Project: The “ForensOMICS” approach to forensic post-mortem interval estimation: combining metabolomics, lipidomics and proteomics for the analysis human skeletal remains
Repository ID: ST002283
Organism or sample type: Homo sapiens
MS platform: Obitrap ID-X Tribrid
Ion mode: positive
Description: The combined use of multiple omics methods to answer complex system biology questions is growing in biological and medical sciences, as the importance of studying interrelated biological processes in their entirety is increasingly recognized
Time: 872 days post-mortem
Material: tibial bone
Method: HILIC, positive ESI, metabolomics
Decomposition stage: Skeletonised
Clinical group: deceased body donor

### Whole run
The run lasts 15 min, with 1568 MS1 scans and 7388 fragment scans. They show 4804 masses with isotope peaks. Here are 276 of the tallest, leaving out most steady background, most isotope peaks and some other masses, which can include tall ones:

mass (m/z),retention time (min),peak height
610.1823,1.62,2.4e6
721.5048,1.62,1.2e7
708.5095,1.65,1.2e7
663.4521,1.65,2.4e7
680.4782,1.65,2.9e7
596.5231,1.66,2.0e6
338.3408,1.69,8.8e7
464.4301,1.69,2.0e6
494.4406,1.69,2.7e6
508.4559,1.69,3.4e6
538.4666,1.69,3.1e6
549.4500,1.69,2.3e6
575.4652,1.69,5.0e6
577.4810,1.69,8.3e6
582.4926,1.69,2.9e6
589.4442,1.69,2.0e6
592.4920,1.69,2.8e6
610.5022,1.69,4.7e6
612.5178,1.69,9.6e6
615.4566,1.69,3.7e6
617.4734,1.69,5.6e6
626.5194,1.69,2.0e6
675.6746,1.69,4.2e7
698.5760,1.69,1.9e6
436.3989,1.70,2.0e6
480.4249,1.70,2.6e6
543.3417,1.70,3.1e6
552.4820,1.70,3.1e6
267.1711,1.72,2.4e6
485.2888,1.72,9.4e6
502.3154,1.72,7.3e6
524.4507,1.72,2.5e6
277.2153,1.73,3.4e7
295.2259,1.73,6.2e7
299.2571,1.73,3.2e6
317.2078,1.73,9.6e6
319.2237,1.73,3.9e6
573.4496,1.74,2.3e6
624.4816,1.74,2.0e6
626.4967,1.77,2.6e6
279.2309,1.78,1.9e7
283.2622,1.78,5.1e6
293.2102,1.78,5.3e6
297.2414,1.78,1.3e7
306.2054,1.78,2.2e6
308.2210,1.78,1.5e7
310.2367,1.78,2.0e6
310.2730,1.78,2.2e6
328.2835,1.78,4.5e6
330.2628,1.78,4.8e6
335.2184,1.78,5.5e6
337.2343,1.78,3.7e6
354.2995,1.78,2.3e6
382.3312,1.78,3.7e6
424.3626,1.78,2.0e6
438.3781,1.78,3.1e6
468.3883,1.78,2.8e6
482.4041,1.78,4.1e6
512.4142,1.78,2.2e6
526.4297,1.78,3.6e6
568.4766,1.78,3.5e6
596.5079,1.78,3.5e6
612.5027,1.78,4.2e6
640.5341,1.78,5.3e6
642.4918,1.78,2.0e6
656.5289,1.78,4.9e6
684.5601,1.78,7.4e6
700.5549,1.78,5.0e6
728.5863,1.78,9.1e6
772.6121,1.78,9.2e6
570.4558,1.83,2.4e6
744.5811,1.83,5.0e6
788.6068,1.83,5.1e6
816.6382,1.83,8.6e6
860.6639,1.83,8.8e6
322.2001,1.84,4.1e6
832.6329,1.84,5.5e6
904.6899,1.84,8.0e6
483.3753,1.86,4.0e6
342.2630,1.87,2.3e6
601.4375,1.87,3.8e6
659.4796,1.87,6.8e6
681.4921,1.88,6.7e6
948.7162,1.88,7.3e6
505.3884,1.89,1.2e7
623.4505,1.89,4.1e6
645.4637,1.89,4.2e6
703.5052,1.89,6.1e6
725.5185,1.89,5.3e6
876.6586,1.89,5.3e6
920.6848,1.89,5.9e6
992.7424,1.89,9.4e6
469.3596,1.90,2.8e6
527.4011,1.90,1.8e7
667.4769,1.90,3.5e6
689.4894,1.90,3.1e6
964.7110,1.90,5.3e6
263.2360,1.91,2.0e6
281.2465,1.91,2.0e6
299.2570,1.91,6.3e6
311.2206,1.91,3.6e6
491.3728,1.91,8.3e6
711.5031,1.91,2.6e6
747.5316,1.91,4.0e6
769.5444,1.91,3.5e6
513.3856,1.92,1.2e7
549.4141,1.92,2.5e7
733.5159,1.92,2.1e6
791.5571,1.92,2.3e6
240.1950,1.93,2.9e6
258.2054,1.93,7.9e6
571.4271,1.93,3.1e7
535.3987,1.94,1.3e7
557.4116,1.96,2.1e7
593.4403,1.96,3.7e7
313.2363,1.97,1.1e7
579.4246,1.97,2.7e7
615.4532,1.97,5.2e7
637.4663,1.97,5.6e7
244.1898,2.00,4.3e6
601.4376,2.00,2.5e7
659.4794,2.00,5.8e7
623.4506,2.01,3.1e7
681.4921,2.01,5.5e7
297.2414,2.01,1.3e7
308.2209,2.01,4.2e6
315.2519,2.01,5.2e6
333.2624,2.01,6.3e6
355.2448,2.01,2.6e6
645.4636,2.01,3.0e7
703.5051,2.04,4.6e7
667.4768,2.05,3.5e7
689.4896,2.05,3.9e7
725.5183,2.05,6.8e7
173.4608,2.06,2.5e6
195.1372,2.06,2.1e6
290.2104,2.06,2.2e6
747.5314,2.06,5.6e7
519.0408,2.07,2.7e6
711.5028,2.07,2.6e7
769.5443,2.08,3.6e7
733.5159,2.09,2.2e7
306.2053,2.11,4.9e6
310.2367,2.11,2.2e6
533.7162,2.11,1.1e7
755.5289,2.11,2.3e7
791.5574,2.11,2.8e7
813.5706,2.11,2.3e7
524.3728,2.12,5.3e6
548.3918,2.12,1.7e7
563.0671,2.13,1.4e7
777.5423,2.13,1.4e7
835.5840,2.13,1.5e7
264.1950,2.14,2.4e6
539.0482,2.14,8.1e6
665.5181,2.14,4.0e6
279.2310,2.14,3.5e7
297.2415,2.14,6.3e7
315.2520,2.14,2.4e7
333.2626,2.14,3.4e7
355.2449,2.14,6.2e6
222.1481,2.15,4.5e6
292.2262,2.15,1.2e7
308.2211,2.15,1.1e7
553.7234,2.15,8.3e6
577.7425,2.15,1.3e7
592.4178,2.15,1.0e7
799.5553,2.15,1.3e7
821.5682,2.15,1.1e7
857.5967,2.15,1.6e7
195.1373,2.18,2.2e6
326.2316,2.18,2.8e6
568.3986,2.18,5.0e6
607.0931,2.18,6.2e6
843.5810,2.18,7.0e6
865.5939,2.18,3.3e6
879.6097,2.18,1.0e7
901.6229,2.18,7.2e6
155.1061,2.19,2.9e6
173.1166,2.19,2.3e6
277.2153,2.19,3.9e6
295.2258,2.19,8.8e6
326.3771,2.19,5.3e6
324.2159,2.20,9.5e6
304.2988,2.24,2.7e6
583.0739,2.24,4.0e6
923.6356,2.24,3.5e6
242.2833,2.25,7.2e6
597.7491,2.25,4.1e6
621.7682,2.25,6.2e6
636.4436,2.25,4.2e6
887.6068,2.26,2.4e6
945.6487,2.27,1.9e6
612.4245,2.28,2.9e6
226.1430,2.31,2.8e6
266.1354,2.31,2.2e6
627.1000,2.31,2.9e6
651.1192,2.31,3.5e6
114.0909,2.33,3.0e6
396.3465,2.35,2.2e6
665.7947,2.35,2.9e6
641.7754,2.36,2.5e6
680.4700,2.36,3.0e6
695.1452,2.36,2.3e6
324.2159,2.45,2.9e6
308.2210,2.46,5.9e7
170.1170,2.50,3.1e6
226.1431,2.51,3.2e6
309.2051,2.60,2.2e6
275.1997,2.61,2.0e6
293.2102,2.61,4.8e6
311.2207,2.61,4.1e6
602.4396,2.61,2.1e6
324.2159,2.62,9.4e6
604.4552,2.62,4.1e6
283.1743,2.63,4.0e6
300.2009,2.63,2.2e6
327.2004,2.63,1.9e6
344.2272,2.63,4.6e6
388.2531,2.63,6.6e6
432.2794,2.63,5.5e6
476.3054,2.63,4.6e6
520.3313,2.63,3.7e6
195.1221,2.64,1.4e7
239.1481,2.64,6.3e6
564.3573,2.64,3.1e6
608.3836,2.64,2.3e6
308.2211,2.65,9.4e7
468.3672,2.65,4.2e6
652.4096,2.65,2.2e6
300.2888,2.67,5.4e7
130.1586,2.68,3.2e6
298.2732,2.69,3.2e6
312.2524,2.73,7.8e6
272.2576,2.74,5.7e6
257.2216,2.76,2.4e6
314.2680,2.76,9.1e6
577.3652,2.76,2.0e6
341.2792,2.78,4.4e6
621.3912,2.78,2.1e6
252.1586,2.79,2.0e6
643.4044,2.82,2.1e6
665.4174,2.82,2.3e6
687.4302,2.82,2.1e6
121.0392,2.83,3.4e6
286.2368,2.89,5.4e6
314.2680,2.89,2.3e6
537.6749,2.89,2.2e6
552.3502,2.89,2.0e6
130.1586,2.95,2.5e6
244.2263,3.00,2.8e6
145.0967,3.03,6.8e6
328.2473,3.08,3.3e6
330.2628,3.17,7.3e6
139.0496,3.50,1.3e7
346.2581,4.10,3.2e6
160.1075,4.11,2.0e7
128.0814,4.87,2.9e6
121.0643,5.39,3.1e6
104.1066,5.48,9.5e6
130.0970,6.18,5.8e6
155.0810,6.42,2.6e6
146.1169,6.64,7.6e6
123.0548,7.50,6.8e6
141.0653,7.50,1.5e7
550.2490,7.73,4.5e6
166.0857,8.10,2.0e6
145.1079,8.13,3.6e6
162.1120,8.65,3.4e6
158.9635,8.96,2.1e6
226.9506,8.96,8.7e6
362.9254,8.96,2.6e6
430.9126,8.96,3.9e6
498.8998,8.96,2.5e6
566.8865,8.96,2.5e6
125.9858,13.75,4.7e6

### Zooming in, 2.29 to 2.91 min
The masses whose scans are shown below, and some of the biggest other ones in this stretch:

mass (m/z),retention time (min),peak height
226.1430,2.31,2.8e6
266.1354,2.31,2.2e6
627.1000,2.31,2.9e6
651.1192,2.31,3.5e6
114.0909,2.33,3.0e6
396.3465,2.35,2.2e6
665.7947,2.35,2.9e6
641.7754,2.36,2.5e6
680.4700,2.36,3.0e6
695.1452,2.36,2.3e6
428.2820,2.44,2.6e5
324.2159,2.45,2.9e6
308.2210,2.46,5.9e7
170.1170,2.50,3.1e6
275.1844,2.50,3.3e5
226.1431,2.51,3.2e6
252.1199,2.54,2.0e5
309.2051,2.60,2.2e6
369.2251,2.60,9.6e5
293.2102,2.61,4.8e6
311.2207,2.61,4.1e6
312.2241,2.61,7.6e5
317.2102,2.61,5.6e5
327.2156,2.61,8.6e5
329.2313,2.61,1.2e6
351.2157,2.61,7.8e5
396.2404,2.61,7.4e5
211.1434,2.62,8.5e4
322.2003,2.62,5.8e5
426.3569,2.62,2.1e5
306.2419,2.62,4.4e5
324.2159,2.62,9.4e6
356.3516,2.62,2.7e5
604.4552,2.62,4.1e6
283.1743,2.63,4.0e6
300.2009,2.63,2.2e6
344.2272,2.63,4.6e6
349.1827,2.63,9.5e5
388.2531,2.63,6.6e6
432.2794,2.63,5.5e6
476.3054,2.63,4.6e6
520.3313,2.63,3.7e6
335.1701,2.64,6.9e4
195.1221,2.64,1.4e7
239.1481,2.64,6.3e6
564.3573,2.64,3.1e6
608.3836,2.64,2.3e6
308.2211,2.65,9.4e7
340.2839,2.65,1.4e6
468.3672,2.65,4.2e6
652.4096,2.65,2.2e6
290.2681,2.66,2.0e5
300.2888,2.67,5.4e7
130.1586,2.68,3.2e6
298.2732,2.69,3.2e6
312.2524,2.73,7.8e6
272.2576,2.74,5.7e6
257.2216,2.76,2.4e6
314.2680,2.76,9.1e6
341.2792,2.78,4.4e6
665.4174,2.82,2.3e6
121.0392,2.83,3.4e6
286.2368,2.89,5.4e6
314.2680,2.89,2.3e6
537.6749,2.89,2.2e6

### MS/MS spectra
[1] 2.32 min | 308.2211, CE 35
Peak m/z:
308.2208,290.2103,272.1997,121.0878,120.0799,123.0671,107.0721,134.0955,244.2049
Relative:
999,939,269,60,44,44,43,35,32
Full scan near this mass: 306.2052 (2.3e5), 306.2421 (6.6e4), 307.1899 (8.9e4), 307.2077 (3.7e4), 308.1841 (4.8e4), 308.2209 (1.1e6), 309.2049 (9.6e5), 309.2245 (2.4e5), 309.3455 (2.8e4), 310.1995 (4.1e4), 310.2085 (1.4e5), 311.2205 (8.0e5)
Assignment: Likely formula C18H29NO3 ([M+H]+, ion C18H30NO3+). (p = 0.96).
Annotated peaks:
- 120.0799 C8H10N+ (loss of C10H20O3)
- 272.1997 C18H26NO+ (loss of 2 H2O)
- 290.2103 C18H28NO2+ (loss of H2O)
- 308.2208 C18H30NO3+ precursor

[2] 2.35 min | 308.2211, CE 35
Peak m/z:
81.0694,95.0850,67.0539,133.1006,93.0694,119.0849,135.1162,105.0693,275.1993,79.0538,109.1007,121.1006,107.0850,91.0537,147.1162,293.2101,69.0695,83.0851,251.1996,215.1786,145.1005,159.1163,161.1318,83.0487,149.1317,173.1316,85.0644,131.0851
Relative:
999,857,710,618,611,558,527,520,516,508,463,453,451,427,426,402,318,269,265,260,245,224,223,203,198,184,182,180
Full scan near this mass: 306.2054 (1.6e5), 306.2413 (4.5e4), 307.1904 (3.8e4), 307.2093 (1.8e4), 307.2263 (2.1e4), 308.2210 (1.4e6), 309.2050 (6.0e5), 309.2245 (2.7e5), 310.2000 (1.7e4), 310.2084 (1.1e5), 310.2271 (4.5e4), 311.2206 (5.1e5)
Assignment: Ion formula C18H30NO3+; adduct and structure open. (p = 0.99).
Annotated peaks:
- 67.0539 C5H7+
- 69.0695 C5H9+
- 79.0538 C6H7+
- 81.0694 C6H9+
- 83.0487 C5H7O+
- 83.0851 C6H11+
- 85.0644 C5H9O+
- 91.0537 C7H7+
- 93.0694 C7H9+
- 95.0850 C7H11+
- 105.0693 C8H9+
- 107.0850 C8H11+
- 109.1007 C8H13+ (loss of C10H17NO3)
- 119.0849 C9H11+ (loss of C9H19NO3)
- 121.1006 C9H13+ (loss of C9H17NO3)
- 131.0851 C10H11+ (loss of C8H19NO3)
- 133.1006 C10H13+ (loss of C8H17NO3)
- 135.1162 C10H15+ (loss of C8H15NO3)
- 145.1005 C11H13+ (loss of C7H17NO3)
- 147.1162 C11H15+ (loss of C7H15NO3)
- 149.1317 C11H17+ (loss of C7H13NO3)
- 159.1163 C12H15+ (loss of C6H15NO3)
- 161.1318 C12H17+ (loss of C6H13NO3)
- 173.1316 C13H17+ (loss of C5H13NO3)
- 215.1786 C16H23+ (loss of C2H7NO3)
- 251.1996 C16H27O2+ (loss of C2H3NO)

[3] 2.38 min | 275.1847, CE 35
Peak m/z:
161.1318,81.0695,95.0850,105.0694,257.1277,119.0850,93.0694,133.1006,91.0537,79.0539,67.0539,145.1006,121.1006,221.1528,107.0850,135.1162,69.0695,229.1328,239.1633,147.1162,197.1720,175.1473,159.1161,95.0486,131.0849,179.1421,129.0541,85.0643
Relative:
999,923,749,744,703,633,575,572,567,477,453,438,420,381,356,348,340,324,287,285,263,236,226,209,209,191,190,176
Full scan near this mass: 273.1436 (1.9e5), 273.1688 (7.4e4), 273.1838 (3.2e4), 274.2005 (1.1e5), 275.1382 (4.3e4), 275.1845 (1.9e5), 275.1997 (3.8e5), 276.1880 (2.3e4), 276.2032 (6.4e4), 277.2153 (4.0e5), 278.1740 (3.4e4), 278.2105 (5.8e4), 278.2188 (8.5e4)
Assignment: Likely formula C14H26O5 ([M+H]+, ion C14H27O5+). (p = 0.94).
Annotated peaks:
- 67.0539 C5H7+
- 69.0695 C5H9+
- 79.0539 C6H7+
- 81.0695 C6H9+ (loss of C8H18O5)
- 85.0643 C5H9O+ (loss of C9H18O4)
- 91.0537 C7H7+
- 93.0694 C7H9+
- 95.0486 C6H7O+
- 95.0850 C7H11+ (loss of C7H16O5)
- 105.0694 C8H9+
- 107.0850 C8H11+
- 119.0850 C9H11+
- 121.1006 C9H13+
- 129.0541 C6H9O3+ (loss of C8H18O2)
- 131.0849 C10H11+
- 133.1006 C10H13+
- 135.1162 C10H15+
- 145.1006 C11H13+
- 147.1162 C11H15+
- 159.1161 C12H15+
- 161.1318 C12H17+
- 175.1473 C13H19+
- 179.1421 C12H19O+
- 221.1528 C14H21O2+ (loss of 3 H2O)
- 239.1633 C14H23O3+ (loss of 2 H2O)

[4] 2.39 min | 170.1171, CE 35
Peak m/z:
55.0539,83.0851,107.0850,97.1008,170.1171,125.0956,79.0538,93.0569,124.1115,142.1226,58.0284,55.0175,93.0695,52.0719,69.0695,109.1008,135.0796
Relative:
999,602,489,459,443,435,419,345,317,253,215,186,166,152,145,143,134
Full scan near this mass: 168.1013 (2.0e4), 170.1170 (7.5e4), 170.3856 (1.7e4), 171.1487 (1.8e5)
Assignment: Ion formula C9H16NO2+; adduct and structure open. (p = 1.00).
Annotated peaks:
- 55.0175 C3H3O+ (loss of C6H13NO)
- 55.0539 C4H7+ (loss of C5H9NO2)
- 58.0284 C2H4NO+ (loss of C7H12O)
- 69.0695 C5H9+ (loss of C4H7NO2)
- 79.0538 C6H7+ (loss of C3H9NO2)
- 83.0851 C6H11+ (loss of C3H5NO2)
- 93.0569 C6H7N+•
- 93.0695 C7H9+ (loss of C2H7NO2)
- 97.1008 C7H13+ (loss of C2H3NO2)
- 107.0850 C8H11+ (loss of CH5NO2)
- 109.1008 C8H13+ (loss of CH3NO2)
- 124.1115 C8H14N+ (loss of CH2O2)
- 125.0956 C8H13O+ (loss of CH3NO)
- 135.0796 C9H11O+ (loss of H2O + NH3)
- 142.1226 C8H16NO+ (loss of CO)
- 170.1171 C9H16NO2+ precursor

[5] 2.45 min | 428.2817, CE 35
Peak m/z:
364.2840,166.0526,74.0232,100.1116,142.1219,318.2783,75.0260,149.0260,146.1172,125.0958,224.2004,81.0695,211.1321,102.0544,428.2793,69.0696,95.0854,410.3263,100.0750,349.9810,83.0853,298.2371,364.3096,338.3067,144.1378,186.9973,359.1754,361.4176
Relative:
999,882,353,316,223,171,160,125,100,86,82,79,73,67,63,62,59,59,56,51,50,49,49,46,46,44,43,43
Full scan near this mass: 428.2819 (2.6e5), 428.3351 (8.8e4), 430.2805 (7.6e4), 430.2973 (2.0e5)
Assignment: Likely formula C23H41NO4S ([M+H]+, ion C23H42NO4S+). (p = 0.92).
Annotated peaks:
- 69.0696 C5H9+
- 74.0232 C2H4NO2+
- 81.0695 C6H9+
- 83.0853 C6H11+
- 95.0854 C7H11+
- 100.0750 C5H10NO+
- 100.1116 C6H14N+
- 102.0544 C4H8NO2+
- 125.0958 C8H13O+
- 142.1219 C8H16NO+
- 144.1378 C8H18NO+
- 146.1172 C7H16NO2+
- 149.0260 C5H9O3S+
- 166.0526 C5H12NO3S+
- 211.1321 C12H19O3+
- 224.2004 C14H26NO+
- 298.2371 C17H32NO3+ (loss of C6H10OS)
- 318.2783 C21H36NO+ (loss of C2H6O3S)
- 428.2793 C23H42NO4S+ precursor

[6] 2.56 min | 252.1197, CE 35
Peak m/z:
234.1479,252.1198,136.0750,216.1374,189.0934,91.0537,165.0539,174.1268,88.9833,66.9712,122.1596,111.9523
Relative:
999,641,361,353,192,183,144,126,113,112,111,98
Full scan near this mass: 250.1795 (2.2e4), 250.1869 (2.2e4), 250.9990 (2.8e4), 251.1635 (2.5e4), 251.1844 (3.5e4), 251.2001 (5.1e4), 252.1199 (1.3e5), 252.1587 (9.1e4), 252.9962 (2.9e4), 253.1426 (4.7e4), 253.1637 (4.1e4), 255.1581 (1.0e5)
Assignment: Not annotated.

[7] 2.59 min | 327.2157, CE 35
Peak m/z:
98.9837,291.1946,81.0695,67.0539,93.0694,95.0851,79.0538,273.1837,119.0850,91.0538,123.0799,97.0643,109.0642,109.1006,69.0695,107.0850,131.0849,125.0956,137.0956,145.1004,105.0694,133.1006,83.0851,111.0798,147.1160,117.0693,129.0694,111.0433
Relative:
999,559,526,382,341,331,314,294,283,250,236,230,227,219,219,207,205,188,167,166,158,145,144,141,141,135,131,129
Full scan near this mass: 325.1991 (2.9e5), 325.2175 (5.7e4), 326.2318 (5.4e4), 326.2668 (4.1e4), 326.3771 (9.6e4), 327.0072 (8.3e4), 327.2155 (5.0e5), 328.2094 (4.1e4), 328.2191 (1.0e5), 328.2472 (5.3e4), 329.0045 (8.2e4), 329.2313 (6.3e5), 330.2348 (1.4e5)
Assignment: Likely formula C18H30O5 ([M+H]+, ion C18H31O5+). (p = 0.89).
Annotated peaks:
- 67.0539 C5H7+
- 69.0695 C5H9+
- 79.0538 C6H7+
- 81.0695 C6H9+
- 83.0851 C6H11+
- 91.0538 C7H7+
- 93.0694 C7H9+
- 95.0851 C7H11+
- 97.0643 C6H9O+
- 105.0694 C8H9+
- 107.0850 C8H11+
- 109.0642 C7H9O+
- 109.1006 C8H13+
- 111.0433 C6H7O2+
- 111.0798 C7H11O+
- 117.0693 C9H9+
- 119.0850 C9H11+
- 123.0799 C8H11O+
- 125.0956 C8H13O+
- 129.0694 C10H9+
- 131.0849 C10H11+
- 133.1006 C10H13+ (loss of C8H18O5)
- 137.0956 C9H13O+ (loss of C9H18O4)
- 145.1004 C11H13+
- 147.1160 C11H15+ (loss of C7H16O5)
- 273.1837 C18H25O2+ (loss of 3 H2O)
- 291.1946 C18H27O3+ (loss of 2 H2O)

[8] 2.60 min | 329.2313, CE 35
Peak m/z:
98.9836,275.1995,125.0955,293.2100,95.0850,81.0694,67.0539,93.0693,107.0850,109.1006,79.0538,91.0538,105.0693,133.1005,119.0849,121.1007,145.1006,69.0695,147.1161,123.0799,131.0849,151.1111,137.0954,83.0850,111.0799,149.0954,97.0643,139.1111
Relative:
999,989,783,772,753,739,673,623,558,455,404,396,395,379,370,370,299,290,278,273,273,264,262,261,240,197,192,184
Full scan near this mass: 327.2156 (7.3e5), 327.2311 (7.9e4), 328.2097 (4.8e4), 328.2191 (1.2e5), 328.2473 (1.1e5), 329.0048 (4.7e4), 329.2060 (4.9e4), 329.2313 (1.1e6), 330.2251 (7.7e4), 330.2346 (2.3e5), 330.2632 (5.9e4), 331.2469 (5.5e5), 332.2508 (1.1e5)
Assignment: Neutral losses: 2 H2O to 293.2100, 3 H2O to 275.1995.

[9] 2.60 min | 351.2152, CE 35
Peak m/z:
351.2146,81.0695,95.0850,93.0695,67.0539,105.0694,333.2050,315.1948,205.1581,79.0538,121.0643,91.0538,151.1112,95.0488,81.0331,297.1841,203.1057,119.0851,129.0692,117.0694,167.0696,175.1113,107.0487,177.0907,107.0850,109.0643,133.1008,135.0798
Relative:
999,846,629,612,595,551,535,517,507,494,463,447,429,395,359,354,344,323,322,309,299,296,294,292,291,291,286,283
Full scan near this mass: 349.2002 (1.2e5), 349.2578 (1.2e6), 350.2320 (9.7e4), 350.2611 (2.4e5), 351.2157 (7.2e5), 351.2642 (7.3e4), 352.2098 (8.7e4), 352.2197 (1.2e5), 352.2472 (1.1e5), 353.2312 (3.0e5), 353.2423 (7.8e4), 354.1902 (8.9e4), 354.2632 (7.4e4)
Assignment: Neutral losses: H2O to 333.2050, 2 H2O to 315.1948, 3 H2O to 297.1841, C6H10O4 to 205.1581.

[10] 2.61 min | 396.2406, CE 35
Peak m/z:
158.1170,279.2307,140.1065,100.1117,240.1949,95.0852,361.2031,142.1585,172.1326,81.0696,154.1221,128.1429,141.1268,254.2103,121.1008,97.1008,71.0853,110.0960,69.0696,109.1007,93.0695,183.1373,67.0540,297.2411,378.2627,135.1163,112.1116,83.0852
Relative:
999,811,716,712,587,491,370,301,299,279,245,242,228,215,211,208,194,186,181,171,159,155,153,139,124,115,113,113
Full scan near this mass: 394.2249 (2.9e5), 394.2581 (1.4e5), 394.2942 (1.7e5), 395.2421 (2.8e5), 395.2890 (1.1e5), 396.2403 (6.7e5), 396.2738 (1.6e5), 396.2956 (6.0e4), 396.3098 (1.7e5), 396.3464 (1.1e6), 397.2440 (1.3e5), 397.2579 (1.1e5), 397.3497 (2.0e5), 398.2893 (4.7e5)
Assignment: Ion formula probably C18H38NO6S+. A better scan would help confirm this. (p = 0.76) The spectrum may be mixed.
Annotated peaks:
- 67.0540 C5H7+
- 69.0696 C5H9+
- 71.0853 C5H11+
- 81.0696 C6H9+
- 83.0852 C6H11+
- 93.0695 C7H9+
- 95.0852 C7H11+
- 97.1008 C7H13+
- 109.1007 C8H13+
- 121.1008 C9H13+
- 135.1163 C10H15+
- 141.1268 C9H17O+
- 154.1221 C9H16NO+
- 158.1170 C8H16NO2+
- 172.1326 C9H18NO2+
- 183.1373 C11H19O2+
- 240.1949 C14H26NO2+
- 254.2103 C15H28NO2+
- 297.2411 C18H33O3+
- 361.2031 C18H33O5S+ (loss of H2O + NH3)

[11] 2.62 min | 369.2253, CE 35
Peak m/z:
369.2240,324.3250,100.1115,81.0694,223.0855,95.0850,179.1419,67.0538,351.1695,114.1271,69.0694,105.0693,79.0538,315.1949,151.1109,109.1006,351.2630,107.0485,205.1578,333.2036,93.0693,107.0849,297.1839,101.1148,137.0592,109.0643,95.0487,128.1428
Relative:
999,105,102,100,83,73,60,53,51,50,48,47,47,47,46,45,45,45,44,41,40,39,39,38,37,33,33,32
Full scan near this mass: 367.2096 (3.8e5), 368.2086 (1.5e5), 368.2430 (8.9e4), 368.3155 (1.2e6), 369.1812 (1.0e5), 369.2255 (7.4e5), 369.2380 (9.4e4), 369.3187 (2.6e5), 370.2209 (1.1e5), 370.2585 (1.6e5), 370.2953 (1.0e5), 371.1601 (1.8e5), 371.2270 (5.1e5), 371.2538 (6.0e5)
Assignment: Ion formula probably C20H33O6+. This ion alone may not settle the call. (p = 0.88).
Annotated peaks:
- 67.0538 C5H7+
- 69.0694 C5H9+
- 79.0538 C6H7+
- 81.0694 C6H9+
- 93.0693 C7H9+
- 95.0487 C6H7O+
- 95.0850 C7H11+
- 105.0693 C8H9+
- 107.0485 C7H7O+
- 107.0849 C8H11+
- 109.0643 C7H9O+
- 109.1006 C8H13+
- 137.0592 C8H9O2+
- 151.1109 C10H15O+
- 179.1419 C12H19O+ (loss of C8H14O5)
- 205.1578 C14H21O+ (loss of C6H12O5)
- 297.1839 C20H25O2+
- 315.1949 C20H27O3+ (loss of 3 H2O)
- 333.2036 C20H29O4+ (loss of 2 H2O)
- 369.2240 C20H33O6+ precursor

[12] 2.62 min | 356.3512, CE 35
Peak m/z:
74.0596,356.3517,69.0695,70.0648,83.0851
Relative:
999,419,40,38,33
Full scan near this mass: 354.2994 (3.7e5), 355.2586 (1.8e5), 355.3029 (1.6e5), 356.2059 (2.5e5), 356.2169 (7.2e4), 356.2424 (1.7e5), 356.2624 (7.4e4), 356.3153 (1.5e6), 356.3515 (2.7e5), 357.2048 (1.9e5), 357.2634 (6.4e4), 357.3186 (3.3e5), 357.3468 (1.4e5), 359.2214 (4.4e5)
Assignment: Likely formula C22H45NO2 ([M+H]+, ion C22H46NO2+). (p = 0.77) The spectrum may be mixed.
Annotated peaks:
- 74.0596 C3H8NO+
- 356.3517 C22H46NO2+ precursor

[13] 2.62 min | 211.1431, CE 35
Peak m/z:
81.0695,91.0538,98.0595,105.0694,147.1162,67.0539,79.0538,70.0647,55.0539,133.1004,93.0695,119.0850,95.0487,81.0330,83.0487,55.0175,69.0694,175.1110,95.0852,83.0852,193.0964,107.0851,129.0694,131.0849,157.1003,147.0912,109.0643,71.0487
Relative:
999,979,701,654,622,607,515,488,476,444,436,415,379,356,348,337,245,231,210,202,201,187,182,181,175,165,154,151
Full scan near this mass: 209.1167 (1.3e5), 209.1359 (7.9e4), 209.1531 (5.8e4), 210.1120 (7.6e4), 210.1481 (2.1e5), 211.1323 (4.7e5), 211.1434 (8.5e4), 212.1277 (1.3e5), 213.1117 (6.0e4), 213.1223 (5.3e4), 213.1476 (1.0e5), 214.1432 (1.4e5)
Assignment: Ion formula probably C11H19N2O2+. (p = 0.86) The spectrum may be mixed.
Annotated peaks:
- 55.0175 C3H3O+ (loss of C8H16N2O)
- 55.0539 C4H7+ (loss of C7H12N2O2)
- 67.0539 C5H7+ (loss of C6H12N2O2)
- 69.0694 C5H9+ (loss of C6H10N2O2)
- 70.0647 C4H8N+ (loss of C7H11NO2)
- 71.0487 C4H7O+ (loss of C7H12N2O)
- 79.0538 C6H7+ (loss of C5H12N2O2)
- 81.0330 C5H5O+ (loss of C6H14N2O)
- 81.0695 C6H9+ (loss of C5H10N2O2)
- 83.0487 C5H7O+ (loss of C6H12N2O)
- 83.0852 C6H11+ (loss of C5H8N2O2)
- 91.0538 C7H7+ (loss of C4H12N2O2)
- 93.0695 C7H9+ (loss of C4H10N2O2)
- 95.0487 C6H7O+ (loss of C5H12N2O)
- 95.0852 C7H11+ (loss of C4H8N2O2)
- 98.0595 C5H8NO+ (loss of C6H11NO)
- 105.0694 C8H9+ (loss of C3H10N2O2)
- 107.0851 C8H11+ (loss of C3H8N2O2)
- 109.0643 C7H9O+ (loss of C4H10N2O)
- 119.0850 C9H11+ (loss of C2H8N2O2)
- 129.0694 C10H9+
- 131.0849 C10H11+
- 133.1004 C10H13+ (loss of CH6N2O2)
- 147.0912 C9H11N2+

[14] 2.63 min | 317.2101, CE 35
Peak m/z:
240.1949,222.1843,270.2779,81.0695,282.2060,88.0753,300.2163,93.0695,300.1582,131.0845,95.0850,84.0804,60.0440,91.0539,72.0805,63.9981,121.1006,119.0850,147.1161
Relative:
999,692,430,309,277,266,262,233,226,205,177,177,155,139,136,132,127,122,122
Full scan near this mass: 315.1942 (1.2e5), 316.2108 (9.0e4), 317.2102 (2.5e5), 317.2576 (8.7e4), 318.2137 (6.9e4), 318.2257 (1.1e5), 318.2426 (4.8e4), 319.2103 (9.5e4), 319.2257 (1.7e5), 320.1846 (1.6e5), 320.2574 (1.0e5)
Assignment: Not annotated.

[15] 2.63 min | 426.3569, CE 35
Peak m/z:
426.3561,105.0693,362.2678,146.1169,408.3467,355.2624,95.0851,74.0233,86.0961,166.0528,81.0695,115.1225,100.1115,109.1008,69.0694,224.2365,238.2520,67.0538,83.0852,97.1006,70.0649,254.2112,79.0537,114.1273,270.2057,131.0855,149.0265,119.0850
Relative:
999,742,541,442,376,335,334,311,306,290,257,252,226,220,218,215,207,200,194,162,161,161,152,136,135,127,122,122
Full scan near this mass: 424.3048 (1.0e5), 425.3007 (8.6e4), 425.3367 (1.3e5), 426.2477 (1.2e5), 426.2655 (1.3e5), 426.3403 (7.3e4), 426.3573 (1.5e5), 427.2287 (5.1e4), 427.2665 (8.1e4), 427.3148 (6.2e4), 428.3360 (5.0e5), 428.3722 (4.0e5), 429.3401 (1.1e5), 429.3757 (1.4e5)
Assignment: Ion formula C25H48NO4+; adduct and structure open. (p = 0.98) Class: Fatty Acyls. A better scan would help confirm this. The spectrum may be mixed.
Annotated peaks:
- 67.0538 C5H7+
- 69.0694 C5H9+
- 70.0649 C4H8N+
- 74.0233 C2H4NO2+
- 79.0537 C6H7+
- 81.0695 C6H9+
- 83.0852 C6H11+
- 86.0961 C5H12N+
- 95.0851 C7H11+
- 97.1006 C7H13+
- 100.1115 C6H14N+
- 105.0693 C8H9+
- 109.1008 C8H13+
- 114.1273 C7H16N+
- 119.0850 C9H11+
- 131.0855 C10H11+
- 146.1169 C7H16NO2+
- 224.2365 C15H30N+
- 238.2520 C16H32N+ (loss of C9H16O4)
- 270.2057 C15H28NO3+ (loss of C10H20O)
- 426.3561 C25H48NO4+ precursor

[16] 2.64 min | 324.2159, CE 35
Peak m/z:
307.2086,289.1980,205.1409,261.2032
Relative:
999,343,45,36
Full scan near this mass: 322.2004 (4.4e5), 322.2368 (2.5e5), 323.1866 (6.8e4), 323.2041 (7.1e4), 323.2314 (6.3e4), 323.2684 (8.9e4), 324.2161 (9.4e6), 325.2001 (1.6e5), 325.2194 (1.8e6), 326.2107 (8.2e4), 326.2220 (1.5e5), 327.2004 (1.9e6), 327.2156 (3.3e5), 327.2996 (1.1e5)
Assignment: Ion formula probably C18H30NO4+. Much of the strong signal is not assigned to this ion.

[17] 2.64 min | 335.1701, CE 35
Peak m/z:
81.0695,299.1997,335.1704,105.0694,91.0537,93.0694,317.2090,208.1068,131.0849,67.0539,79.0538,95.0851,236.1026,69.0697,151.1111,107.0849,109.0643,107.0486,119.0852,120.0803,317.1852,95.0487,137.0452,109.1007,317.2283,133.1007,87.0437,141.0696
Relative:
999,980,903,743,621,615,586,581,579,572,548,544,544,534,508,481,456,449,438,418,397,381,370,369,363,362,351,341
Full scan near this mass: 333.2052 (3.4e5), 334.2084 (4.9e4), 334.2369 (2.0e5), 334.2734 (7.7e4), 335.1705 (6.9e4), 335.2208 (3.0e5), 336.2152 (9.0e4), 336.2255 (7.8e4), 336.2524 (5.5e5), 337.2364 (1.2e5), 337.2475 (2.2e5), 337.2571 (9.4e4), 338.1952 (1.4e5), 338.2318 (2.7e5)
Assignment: Ion formula probably C16H23N4O4+. A better scan would help confirm this. (p = 0.69) The spectrum may be mixed.
Annotated peaks:
- 67.0539 C5H7+
- 69.0697 C5H9+
- 79.0538 C6H7+
- 81.0695 C6H9+
- 87.0437 C4H7O2+
- 91.0537 C7H7+
- 93.0694 C7H9+
- 95.0487 C6H7O+
- 95.0851 C7H11+
- 105.0694 C8H9+
- 107.0486 C7H7O+
- 107.0849 C8H11+
- 109.0643 C7H9O+
- 109.1007 C8H13+
- 119.0852 C9H11+
- 120.0803 C8H10N+
- 131.0849 C10H11+
- 133.1007 C10H13+
- 137.0452 C5H5N4O+ (loss of C11H18O3)
- 141.0696 C11H9+ (loss of C5H14N4O4)
- 151.1111 C10H15O+ (loss of C6H8N4O3)
- 208.1068 C10H14N3O2+ (loss of C6H9NO2)
- 236.1026 C11H14N3O3+ (loss of C5H9NO)
- 335.1704 C16H23N4O4+ precursor

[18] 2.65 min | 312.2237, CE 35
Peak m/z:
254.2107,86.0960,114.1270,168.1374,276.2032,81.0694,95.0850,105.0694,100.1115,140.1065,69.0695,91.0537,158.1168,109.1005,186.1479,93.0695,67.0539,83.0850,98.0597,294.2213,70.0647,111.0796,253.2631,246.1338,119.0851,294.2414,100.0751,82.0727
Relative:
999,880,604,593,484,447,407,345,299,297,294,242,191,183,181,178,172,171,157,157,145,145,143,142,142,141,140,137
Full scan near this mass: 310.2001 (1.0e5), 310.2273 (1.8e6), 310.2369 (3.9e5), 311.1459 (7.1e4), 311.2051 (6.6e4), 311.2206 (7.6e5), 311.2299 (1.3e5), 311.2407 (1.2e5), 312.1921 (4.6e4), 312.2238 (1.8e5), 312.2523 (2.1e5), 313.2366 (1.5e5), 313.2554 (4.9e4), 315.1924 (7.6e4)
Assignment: Neutral losses: 2 H2O to 276.2032. The spectrum may be mixed.

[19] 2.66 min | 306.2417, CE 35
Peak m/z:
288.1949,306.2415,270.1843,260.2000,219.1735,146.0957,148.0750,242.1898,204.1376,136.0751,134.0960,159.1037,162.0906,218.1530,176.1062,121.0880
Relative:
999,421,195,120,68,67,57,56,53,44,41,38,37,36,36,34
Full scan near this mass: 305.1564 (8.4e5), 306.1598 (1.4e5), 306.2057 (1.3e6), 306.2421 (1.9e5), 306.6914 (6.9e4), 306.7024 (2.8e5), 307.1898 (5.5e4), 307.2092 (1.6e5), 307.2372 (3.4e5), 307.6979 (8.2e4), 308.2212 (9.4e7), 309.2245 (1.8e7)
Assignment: Ion formula C19H32NO2+; adduct and structure open. A better scan would help confirm this. The spectrum may be mixed.

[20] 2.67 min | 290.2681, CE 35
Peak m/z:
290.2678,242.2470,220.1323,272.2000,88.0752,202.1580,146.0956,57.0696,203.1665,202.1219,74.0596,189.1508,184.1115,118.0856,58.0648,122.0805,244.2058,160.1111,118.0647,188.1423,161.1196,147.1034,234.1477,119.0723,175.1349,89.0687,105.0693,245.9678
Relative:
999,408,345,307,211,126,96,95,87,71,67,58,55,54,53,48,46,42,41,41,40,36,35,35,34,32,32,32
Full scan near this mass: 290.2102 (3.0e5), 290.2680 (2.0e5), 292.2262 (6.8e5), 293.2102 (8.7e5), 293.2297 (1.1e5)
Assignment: Ion formula probably C16H36NO3+. The spectrum may be mixed.

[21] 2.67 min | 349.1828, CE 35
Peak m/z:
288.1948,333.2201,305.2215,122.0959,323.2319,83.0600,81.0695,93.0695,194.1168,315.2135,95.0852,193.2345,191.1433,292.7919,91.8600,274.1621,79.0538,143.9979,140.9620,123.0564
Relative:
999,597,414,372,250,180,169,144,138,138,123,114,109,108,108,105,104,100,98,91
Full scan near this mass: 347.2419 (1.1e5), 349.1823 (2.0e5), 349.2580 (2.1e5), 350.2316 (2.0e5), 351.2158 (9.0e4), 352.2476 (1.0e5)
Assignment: Ion formula C14H30NaO8+; adduct and structure open. This ion alone may not settle the call. Much of the strong signal is not assigned to this ion. The spectrum may be mixed.

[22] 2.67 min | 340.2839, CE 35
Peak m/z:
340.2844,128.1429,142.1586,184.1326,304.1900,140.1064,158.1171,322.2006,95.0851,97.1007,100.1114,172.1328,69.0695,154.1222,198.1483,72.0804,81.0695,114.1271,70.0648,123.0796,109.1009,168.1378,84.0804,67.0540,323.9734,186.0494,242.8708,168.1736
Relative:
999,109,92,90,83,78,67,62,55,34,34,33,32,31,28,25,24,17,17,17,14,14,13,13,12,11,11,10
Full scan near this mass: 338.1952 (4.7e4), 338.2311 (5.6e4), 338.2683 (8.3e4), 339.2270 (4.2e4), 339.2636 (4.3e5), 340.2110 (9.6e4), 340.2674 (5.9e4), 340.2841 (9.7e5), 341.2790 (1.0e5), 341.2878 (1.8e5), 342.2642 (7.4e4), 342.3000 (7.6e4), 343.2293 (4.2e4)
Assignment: Ion formula probably C20H38NO3+. (p = 0.78).
Annotated peaks:
- 67.0540 C5H7+
- 69.0695 C5H9+
- 70.0648 C4H8N+
- 72.0804 C4H10N+
- 81.0695 C6H9+
- 84.0804 C5H10N+
- 95.0851 C7H11+
- 97.1007 C7H13+
- 100.1114 C6H14N+
- 109.1009 C8H13+
- 114.1271 C7H16N+
- 123.0796 C8H11O+
- 128.1429 C8H18N+
- 140.1064 C8H14NO+
- 142.1586 C9H20N+ (loss of C11H18O3)
- 154.1222 C9H16NO+ (loss of C11H22O2)
- 158.1171 C8H16NO2+ (loss of C12H22O)
- 168.1378 C10H18NO+ (loss of C10H20O2)
- 168.1736 C11H22N+ (loss of C9H16O3)
- 172.1328 C9H18NO2+ (loss of C11H20O)
- 184.1326 C10H18NO2+ (loss of C10H20O)
- 198.1483 C11H20NO2+ (loss of C9H18O)
- 340.2844 C20H38NO3+ precursor

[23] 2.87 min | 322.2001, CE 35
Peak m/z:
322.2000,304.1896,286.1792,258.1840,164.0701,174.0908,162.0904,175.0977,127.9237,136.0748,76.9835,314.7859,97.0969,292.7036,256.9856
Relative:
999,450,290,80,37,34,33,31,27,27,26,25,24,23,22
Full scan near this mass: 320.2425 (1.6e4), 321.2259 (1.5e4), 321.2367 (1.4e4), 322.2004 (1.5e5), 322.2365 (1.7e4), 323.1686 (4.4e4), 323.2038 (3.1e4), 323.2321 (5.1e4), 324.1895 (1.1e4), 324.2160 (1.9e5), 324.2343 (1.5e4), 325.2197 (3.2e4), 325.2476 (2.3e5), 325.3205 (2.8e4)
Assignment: Likely formula C18H27NO4 ([M+H]+, ion C18H28NO4+). (p = 0.93).
Annotated peaks:
- 136.0748 C8H10NO+ (loss of C10H18O3)
- 162.0904 C10H12NO+ (loss of C8H16O3)
- 164.0701 C9H10NO2+ (loss of C9H18O2)
- 174.0908 C11H12NO+ (loss of C7H16O3)
- 258.1840 C17H24NO+ (loss of CH2O2 + H2O)
- 286.1792 C18H24NO2+ (loss of 2 H2O)
- 304.1896 C18H26NO3+ (loss of H2O)
- 322.2000 C18H28NO4+ precursor

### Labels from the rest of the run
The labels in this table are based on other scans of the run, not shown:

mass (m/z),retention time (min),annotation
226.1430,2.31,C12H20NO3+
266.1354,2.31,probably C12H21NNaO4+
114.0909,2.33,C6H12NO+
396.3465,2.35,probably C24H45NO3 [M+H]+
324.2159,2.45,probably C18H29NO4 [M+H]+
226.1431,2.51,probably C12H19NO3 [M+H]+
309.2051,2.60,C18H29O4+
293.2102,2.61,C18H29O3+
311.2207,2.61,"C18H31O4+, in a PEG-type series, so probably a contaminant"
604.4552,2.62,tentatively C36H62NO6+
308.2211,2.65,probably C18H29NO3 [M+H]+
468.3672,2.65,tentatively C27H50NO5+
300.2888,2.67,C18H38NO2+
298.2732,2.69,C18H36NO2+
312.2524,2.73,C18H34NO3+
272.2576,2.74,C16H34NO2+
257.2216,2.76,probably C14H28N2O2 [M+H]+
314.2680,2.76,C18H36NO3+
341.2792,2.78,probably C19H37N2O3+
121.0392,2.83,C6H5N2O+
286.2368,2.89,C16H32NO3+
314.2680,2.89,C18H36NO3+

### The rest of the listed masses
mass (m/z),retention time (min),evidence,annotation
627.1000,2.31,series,"probably a PEG-type polymer or detergent, one of a series with steps of C2H4O"
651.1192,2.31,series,"probably a PEG-type polymer or detergent, one of a series with steps of C2H4O"
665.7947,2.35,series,"probably a PEG-type polymer or detergent, one of a series with steps of C2H4O"
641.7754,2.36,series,"probably a PEG-type polymer or detergent, one of a series with steps of C2H4O"
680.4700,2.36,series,"probably a PEG-type polymer or detergent, one of a series with steps of C2H4O"
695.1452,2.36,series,"probably a PEG-type polymer or detergent, one of a series with steps of C2H4O"
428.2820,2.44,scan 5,probably C23H41NO4S [M+H]+
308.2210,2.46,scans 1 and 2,probably C18H29NO3 [M+H]+
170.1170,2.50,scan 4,C9H16NO2+
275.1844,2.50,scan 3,probably C14H26O5 [M+H]+
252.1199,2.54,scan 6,unlabelled
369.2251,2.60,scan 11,tentatively C20H33O6+
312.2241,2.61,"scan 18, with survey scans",probably an isotope peak of 311.2207
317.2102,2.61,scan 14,unlabelled
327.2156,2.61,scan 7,probably C18H30O5 [M+H]+
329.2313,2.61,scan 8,unlabelled
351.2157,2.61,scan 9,unlabelled
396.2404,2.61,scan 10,tentatively C18H38NO6S+ (the spectrum may be mixed)
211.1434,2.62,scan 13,tentatively C11H19N2O2+ (the spectrum may be mixed)
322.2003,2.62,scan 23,probably C18H27NO4 [M+H]+
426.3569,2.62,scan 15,probably C25H48NO4+ (the spectrum may be mixed)
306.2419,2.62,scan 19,probably C19H32NO2+ (the spectrum may be mixed)
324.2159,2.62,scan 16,tentatively C18H30NO4+ (the spectrum may be mixed)
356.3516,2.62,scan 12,probably C22H45NO2 [M+H]+ (the spectrum may be mixed)
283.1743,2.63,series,"probably a PEG-type polymer or detergent, one of a series with steps of C2H4O"
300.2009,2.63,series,"probably a PEG-type polymer or detergent, one of a series with steps of C2H4O"
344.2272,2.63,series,"probably a PEG-type polymer or detergent, one of a series with steps of C2H4O"
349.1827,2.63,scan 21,"probably C14H30NaO8+ (the spectrum may be mixed), in a PEG-type series, so probably a contaminant"
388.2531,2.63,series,"probably a PEG-type polymer or detergent, one of a series with steps of C2H4O"
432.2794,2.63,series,"probably a PEG-type polymer or detergent, one of a series with steps of C2H4O"
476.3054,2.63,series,"probably a PEG-type polymer or detergent, one of a series with steps of C2H4O"
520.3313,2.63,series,"probably a PEG-type polymer or detergent, one of a series with steps of C2H4O"
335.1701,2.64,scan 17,tentatively C16H23N4O4+ (the spectrum may be mixed)
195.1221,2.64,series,"probably a PEG-type polymer or detergent, one of a series with steps of C2H4O"
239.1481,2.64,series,"probably a PEG-type polymer or detergent, one of a series with steps of C2H4O"
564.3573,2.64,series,"probably a PEG-type polymer or detergent, one of a series with steps of C2H4O"
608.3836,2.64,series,"probably a PEG-type polymer or detergent, one of a series with steps of C2H4O"
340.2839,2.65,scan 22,tentatively C20H38NO3+
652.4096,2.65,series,"probably a PEG-type polymer or detergent, one of a series with steps of C2H4O"
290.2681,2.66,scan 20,tentatively C16H36NO3+ (the spectrum may be mixed)
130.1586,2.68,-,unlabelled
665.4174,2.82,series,"probably a PEG-type polymer or detergent, one of a series with steps of C2H4O"
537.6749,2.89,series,"probably a PEG-type polymer or detergent, one of a series with steps of C2H4O"